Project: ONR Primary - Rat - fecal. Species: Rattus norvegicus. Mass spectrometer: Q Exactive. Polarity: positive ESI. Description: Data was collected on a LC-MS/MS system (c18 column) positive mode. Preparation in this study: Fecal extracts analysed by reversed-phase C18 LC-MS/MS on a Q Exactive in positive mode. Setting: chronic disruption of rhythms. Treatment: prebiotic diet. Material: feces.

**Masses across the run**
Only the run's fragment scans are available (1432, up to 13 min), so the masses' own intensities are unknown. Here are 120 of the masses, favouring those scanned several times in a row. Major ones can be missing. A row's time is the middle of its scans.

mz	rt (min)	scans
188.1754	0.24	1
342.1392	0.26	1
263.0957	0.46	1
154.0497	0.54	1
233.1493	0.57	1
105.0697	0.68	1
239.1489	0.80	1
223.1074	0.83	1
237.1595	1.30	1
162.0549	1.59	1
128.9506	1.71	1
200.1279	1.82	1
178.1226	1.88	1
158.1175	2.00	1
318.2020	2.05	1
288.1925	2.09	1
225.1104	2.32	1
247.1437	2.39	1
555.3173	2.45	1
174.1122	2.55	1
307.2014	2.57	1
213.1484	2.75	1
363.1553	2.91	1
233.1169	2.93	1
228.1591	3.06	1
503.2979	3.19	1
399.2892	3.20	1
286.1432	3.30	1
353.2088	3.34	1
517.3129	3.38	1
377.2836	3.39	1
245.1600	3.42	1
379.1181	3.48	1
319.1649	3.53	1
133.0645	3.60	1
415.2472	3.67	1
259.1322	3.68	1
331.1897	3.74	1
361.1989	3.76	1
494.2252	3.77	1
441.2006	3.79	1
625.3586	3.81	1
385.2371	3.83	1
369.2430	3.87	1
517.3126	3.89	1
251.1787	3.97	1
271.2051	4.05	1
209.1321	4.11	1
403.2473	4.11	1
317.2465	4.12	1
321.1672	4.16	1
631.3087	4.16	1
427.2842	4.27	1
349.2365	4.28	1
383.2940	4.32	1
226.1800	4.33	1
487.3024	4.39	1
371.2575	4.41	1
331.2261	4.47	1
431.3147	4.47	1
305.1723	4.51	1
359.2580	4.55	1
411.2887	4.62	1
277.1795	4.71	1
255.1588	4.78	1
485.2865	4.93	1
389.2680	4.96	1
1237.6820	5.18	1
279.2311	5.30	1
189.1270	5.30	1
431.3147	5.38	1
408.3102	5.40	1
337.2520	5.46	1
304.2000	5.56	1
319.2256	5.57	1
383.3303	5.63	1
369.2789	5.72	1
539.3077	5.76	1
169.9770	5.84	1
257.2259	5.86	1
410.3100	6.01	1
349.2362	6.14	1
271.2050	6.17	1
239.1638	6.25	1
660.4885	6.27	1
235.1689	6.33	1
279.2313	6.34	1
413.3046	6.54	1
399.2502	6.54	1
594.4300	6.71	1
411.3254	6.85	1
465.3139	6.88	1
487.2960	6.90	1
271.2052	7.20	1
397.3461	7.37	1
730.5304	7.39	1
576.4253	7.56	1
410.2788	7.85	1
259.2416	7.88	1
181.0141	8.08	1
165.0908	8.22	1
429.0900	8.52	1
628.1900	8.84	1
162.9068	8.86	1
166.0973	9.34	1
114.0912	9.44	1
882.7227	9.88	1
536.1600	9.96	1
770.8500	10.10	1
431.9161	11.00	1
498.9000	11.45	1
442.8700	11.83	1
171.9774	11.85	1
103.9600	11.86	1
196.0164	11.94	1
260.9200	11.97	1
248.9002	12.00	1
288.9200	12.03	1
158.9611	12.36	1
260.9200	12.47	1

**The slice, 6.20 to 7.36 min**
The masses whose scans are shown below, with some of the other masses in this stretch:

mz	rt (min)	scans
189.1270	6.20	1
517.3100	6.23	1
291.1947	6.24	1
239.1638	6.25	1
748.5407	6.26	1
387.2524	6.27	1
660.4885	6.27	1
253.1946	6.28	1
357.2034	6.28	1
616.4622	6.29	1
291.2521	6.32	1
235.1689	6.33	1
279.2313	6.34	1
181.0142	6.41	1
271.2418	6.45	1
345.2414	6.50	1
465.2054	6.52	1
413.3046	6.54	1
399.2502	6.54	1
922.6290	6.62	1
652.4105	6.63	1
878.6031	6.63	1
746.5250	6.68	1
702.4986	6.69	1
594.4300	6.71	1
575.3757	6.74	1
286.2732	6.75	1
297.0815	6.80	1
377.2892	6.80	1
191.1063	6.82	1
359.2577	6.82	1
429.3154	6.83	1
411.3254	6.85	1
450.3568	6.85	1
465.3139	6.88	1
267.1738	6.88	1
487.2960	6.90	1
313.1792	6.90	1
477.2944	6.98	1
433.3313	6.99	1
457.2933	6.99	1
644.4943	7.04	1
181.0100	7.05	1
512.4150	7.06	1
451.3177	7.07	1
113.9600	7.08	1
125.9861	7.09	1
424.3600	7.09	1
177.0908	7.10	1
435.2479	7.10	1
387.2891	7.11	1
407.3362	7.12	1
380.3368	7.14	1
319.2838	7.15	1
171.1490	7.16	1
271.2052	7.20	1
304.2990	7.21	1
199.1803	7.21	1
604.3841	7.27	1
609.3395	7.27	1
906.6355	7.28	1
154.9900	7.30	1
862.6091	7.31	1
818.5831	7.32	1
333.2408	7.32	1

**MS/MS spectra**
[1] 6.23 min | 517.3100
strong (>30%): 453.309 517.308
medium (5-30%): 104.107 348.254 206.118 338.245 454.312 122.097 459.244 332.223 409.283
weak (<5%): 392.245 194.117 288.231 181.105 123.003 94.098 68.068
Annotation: Low-mass fragments fit 122.097 C8H12N+, 104.107 C5H14NO+. Possible markers: 104.107 (choline).

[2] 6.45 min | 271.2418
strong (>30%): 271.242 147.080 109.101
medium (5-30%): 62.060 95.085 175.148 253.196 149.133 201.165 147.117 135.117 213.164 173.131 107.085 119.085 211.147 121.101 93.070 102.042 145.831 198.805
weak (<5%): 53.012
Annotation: Ion formula C20H31+; adduct and structure open. A better scan would help confirm this.

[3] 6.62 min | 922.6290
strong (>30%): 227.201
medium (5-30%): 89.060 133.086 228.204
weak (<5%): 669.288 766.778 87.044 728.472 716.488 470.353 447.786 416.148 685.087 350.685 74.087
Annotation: [M+NH4]+ of C44H88O18; a weak lead is CCCCCCCCCCCC(=O)OCCOCCOCCOCCOCCOCCOCCOCCOCCOCCOCCOCCOCCOCCOCCOCCO or something close to it. Likely class: Fatty Acyls.
Peaks:
  89.060 C4H9O2+
  133.086 C6H13O3+
  227.201 C14H27O2+

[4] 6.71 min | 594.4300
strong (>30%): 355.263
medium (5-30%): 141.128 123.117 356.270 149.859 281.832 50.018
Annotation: Ranked ion formulas (unconfirmed): C41H56NO2+, score 0.73. The first would be C41H55NO2 as [M+H]+. If C41H56NO2+: peaks explained: 355.263 C24H35O2+, 141.128 C9H17O+, 123.117 C9H15+.

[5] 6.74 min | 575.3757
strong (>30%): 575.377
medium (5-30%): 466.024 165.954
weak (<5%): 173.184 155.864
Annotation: Ion formula C28H56NaO10+; adduct and structure open. This ion alone may not settle the call.

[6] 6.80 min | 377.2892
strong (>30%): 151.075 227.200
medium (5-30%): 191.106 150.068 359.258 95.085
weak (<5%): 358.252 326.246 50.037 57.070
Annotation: Ion formula probably C20H41O6+.
Possible structures for C20H40O6 [M+H]+ (probability):
  2-[2-[2-(2-hydroxyethoxy)ethoxy]ethoxy]ethyl dodecanoate, CCCCCCCCCCCC(=O)OCCOCCOCCOCCO, p=0.42
  not listed, p=0.58
Peaks:
  95.085 C7H11+
  150.068 C9H10O2+•
  151.075 C9H11O2+
  191.106 C12H15O2+
  227.200 C14H27O2+

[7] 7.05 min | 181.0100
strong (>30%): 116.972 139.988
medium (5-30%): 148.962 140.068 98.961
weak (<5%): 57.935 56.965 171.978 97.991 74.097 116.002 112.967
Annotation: Likely inorganic or metal-containing ion.

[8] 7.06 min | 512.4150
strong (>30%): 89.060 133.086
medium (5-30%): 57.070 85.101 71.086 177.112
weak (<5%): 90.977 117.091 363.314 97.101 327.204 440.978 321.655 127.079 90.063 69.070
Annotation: [M+NH4]+ of C26H54O8; a weak lead is Dodecylheptaglycol, CCCCCCCCCCCCOCCOCCOCCOCCOCCOCCOCCO or something close to it.
Peaks:
  57.070 C4H9+
  71.086 C5H11+
  85.101 C6H13+
  89.060 C4H9O2+
  133.086 C6H13O3+
  177.112 C8H17O4+

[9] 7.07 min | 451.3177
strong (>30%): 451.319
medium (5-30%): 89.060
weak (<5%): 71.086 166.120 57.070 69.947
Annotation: Ion formula probably C23H48O6P+.
Possible structures for C23H48O6P [M]+ (probability):
  (2-methoxy-3-octadecoxypropoxy)-methylperoxy-oxophosphanium, CCCCCCCCCCCCCCCCCCOCC(CO[P+](=O)OOC)OC, p=0.13
  not listed, p=0.87
Peaks:
  57.070 C4H9+
  71.086 C5H11+
  451.319 C23H48O6P+ precursor

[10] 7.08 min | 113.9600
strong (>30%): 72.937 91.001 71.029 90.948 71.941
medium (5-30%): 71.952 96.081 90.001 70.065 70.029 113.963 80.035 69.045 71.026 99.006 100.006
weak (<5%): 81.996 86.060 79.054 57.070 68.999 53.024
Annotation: Unknown.

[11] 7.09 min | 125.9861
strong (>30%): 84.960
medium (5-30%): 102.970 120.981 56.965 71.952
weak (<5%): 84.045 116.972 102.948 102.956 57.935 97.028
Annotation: Likely inorganic or metal-containing ion.

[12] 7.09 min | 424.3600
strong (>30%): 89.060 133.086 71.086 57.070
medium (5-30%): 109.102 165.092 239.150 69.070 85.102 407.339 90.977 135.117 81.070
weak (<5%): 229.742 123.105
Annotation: [M+NH4]+ of C22H46O6; a weak lead is Laureth-5, CCCCCCCCCCCCOCCOCCOCCOCCOCCO or something close to it. Likely class: Organooxygen compounds.
Peaks:
  57.070 C4H9+
  69.070 C5H9+
  71.086 C5H11+
  81.070 C6H9+
  85.102 C6H13+
  109.102 C8H13+
  135.117 C10H15+

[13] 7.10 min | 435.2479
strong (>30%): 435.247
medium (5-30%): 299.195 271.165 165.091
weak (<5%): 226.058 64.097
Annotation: Ranked ion formulas (unconfirmed): C23H35N2O6+, score 0.41.

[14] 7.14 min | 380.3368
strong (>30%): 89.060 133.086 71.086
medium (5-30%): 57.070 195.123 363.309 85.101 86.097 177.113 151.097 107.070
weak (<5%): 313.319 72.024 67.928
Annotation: Likely 3,6,9,12-Tetraoxatetracosan-1-ol, CCCCCCCCCCCCOCCOCCOCCOCCO or a close isomer (C20H42O5, [M+NH4]+). Likely class: Organooxygen compounds.
Peaks:
  57.070 C4H9+
  71.086 C5H11+
  85.101 C6H13+
  107.070 C4H11O3+
  151.097 C6H15O4+
  195.123 C8H19O5+
  363.309 C20H43O5+

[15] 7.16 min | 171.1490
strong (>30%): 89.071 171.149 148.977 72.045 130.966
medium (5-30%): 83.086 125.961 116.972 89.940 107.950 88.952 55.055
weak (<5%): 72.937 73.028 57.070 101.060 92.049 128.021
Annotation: Tentatively 3-Cyclohexyl-1,1-dimethylurea, CN(C)C(=O)NC1CCCCC1 (C9H18N2O, [M+H]+).
Possible structures for C9H18N2O [M+H]+ (probability):
  3-Cyclohexyl-1,1-dimethylurea, CN(C)C(=O)NC1CCCCC1, p=0.59
  not listed, p=0.41
Peaks:
  55.055 C4H7+
  72.045 C3H6NO+
  83.086 C6H11+
  89.071 C3H9N2O+
  171.149 C9H19N2O+ precursor

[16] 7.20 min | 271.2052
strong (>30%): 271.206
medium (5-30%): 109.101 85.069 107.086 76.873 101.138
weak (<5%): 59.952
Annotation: Ion formula probably C19H27O+.

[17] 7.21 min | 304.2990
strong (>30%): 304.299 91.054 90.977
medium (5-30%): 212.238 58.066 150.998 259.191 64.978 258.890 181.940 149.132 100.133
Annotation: [M]+ of C21H38N; a weak lead is Benzododecinium, CCCCCCCCCCCC[N+](C)(C)Cc1ccccc1 or something close to it. This spectrum alone may not be enough to confirm it.
Peaks:
  58.066 C3H8N+
  91.054 C7H7+
  149.132 C11H17+
  212.238 C14H30N+
  304.299 C21H38N+ precursor

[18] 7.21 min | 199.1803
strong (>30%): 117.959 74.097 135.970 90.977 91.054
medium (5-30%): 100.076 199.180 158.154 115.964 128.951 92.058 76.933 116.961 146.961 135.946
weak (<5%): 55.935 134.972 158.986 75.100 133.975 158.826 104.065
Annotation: Ion formula probably C11H23N2O+.

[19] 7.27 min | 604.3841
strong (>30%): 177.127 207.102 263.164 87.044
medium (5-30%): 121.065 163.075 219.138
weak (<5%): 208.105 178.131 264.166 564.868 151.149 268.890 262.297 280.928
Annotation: Likely Cc1cc(CCC(=O)OCCOCCOCCOC(=O)CCc2cc(C)c(O)c(C(C)(C)C)c2)cc(C(C)(C)C)c1O (C34H50O8, [M+NH4]+). Likely class: Benzene and substituted derivatives.
Possible structures for C34H50O8 [M+NH4]+ (probability):
  Cc1cc(CCC(=O)OCCOCCOCCOC(=O)CCc2cc(C)c(O)c(C(C)(C)C)c2)cc(C(C)(C)C)c1O, p=0.85
  not listed, p=0.15
Peaks:
  87.044 C4H7O2+
  121.065 C8H9O+
  163.075 C10H11O2+
  177.127 C12H17O+ (*Cc1cc(C)c(O)c(C(C)(C)C)c1)
  207.102 C12H15O3+
  219.138 C14H19O2+ (*C(=O)CCc1cc(C)c(O)c(C(C)(C)C)c1)
  263.164 C16H23O3+ (*CCOC(=O)CCc1cc(C)c(O)c(C(C)(C)C)c1)

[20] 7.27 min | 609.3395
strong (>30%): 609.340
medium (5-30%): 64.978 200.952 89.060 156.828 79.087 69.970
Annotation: Comes out with scan 19, and the two masses fit one molecule, C34H50O8, as [M+NH4]+ there and [M+Na]+ here. So this ion is probably C34H50NaO8+.

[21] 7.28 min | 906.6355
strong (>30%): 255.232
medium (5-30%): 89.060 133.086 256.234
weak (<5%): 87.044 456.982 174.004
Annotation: Likely CCCCCCCCCCCCCC(=O)OCCOCCOCCOCCOCCOCCOCCOCCOCCOCCOCCOCCOCCOCCOCCO or a close isomer (C44H88O17, [M+NH4]+). Likely class: Fatty Acyls.
Peaks:
  89.060 C4H9O2+
  133.086 C6H13O3+
  255.232 C16H31O2+

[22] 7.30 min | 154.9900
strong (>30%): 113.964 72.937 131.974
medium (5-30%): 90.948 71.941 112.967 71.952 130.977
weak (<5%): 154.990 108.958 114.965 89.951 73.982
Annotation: Likely inorganic or metal-containing ion.

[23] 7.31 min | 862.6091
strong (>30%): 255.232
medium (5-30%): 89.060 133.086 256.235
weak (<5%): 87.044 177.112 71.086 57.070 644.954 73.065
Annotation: Likely CCCCCCCCCCCCCC(=O)OCCOCCOCCOCCOCCOCCOCCOCCOCCOCCOCCOCCOCCOCCO or a close isomer (C42H84O16, [M+NH4]+). Likely class: Fatty Acyls.
Peaks:
  89.060 C4H9O2+
  133.086 C6H13O3+
  255.232 C16H31O2+

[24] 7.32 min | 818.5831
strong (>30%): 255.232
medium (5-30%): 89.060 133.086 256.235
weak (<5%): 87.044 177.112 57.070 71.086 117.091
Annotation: Likely CCCCCCCCCCCCCC(=O)OCCOCCOCCOCCOCCOCCOCCOCCOCCOCCOCCOCCOCCO or a close isomer (C40H80O15, [M+NH4]+). Likely class: Fatty Acyls.
Peaks:
  89.060 C4H9O2+
  133.086 C6H13O3+
  255.232 C16H31O2+

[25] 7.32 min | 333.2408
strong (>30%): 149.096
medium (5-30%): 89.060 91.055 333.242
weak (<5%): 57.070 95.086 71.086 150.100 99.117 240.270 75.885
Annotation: Ion formula probably C21H33O3+. A better scan would help confirm this.
Peaks:
  57.070 C4H9+
  91.055 C7H7+
  149.096 C10H13O+
  333.242 C21H33O3+ precursor

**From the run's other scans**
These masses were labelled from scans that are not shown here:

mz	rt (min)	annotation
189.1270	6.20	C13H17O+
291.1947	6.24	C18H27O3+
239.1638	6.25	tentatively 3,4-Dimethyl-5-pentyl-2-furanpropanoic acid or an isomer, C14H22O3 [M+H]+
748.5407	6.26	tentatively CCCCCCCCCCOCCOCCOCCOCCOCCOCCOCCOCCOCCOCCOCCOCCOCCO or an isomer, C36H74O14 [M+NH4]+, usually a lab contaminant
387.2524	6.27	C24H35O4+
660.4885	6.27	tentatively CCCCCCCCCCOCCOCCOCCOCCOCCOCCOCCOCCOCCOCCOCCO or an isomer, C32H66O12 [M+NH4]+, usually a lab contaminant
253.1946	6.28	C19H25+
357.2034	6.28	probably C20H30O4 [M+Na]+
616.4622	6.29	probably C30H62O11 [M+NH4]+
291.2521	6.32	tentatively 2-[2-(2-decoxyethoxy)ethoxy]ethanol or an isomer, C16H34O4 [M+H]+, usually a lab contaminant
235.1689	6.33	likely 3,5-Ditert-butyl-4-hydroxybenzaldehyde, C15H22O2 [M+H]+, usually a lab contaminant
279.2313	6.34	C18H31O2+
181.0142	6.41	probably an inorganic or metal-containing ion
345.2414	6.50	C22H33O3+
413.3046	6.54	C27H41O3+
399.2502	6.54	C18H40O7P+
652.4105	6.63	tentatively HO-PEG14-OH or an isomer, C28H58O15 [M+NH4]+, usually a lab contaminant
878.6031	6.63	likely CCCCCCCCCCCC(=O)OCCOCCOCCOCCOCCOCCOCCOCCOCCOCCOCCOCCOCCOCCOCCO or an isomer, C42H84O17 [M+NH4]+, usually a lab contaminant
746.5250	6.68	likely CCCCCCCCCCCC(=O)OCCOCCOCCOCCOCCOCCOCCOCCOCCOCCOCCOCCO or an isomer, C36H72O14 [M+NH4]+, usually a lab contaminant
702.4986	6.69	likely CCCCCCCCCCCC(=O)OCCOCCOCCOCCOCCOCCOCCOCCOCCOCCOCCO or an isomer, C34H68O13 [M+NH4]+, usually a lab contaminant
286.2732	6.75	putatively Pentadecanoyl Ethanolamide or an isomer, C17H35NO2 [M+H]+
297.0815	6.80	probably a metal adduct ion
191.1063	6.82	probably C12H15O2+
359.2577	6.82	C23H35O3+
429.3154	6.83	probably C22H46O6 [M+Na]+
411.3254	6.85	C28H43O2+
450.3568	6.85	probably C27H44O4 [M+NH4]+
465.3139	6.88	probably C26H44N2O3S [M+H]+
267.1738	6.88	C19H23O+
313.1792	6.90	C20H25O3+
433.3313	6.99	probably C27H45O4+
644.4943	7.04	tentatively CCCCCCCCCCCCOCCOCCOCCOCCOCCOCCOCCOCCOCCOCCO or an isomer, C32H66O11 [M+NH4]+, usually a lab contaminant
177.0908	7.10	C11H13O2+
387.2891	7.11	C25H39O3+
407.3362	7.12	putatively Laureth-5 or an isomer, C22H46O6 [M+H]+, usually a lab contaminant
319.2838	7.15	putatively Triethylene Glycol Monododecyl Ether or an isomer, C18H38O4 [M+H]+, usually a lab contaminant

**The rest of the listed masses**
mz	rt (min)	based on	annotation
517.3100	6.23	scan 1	no label
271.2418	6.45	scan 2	probably C20H31+
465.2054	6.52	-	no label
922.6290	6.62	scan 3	tentatively CCCCCCCCCCCC(=O)OCCOCCOCCOCCOCCOCCOCCOCCOCCOCCOCCOCCOCCOCCOCCOCCO or an isomer, C44H88O18 [M+NH4]+, usually a lab contaminant
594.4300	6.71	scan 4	no label
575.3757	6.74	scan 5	probably C28H56NaO10+
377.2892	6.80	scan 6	tentatively C20H41O6+
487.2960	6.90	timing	probably [M+Na]+ of the molecule that gives 465.3139 (C26H44N2O3S)
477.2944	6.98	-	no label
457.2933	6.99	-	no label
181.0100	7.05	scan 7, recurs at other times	probably an inorganic or metal-containing ion (perhaps background, or a peak's tail)
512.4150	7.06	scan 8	tentatively Dodecylheptaglycol or an isomer, C26H54O8 [M+NH4]+, usually a lab contaminant
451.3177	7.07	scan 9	tentatively C23H48O6P+
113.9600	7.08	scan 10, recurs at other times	no label (perhaps background, or a peak's tail)
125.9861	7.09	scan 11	probably an inorganic or metal-containing ion
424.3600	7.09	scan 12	tentatively Laureth-5 or an isomer, C22H46O6 [M+NH4]+, usually a lab contaminant
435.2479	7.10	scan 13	no label
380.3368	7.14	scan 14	likely 3,6,9,12-Tetraoxatetracosan-1-ol or an isomer, C20H42O5 [M+NH4]+, usually a lab contaminant
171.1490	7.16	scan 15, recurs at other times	tentatively 3-Cyclohexyl-1,1-dimethylurea, C9H18N2O [M+H]+ (perhaps background, or a peak's tail)
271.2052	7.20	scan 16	tentatively C19H27O+
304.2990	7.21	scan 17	tentatively Benzododecinium or an isomer, C21H38N [M]+, usually a lab contaminant
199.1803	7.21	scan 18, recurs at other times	tentatively C11H23N2O+ (perhaps background, or a peak's tail)
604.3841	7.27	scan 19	likely Cc1cc(CCC(=O)OCCOCCOCCOC(=O)CCc2cc(C)c(O)c(C(C)(C)C)c2)cc(C(C)(C)C)c1O, C34H50O8 [M+NH4]+, usually a lab contaminant
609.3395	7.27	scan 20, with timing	probably [M+Na]+ of the molecule that gives 604.3841 (C34H50O8), usually a lab contaminant
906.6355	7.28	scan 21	likely CCCCCCCCCCCCCC(=O)OCCOCCOCCOCCOCCOCCOCCOCCOCCOCCOCCOCCOCCOCCOCCO or an isomer, C44H88O17 [M+NH4]+, usually a lab contaminant
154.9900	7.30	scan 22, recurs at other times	probably an inorganic or metal-containing ion (perhaps background, or a peak's tail)
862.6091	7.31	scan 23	likely CCCCCCCCCCCCCC(=O)OCCOCCOCCOCCOCCOCCOCCOCCOCCOCCOCCOCCOCCOCCO or an isomer, C42H84O16 [M+NH4]+, usually a lab contaminant
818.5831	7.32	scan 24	likely CCCCCCCCCCCCCC(=O)OCCOCCOCCOCCOCCOCCOCCOCCOCCOCCOCCOCCOCCO or an isomer, C40H80O15 [M+NH4]+, usually a lab contaminant
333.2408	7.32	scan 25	tentatively C21H33O3+

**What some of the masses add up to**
- At 6.88 min, 2 masses probably come from one molecule, C26H44N2O3S: 465.3139 [M+H]+ and 487.2960 [M+Na]+.
- At 7.27 min, 2 masses probably come from one molecule, likely Cc1cc(CCC(=O)OCCOCCOCCOC(=O)CCc2cc(C)c(O)c(C(C)(C)C)c2)cc(C(C)(C)C)c1O (C34H50O8), usually a lab contaminant: 604.3841 [M+NH4]+ and 609.3395 [M+Na]+.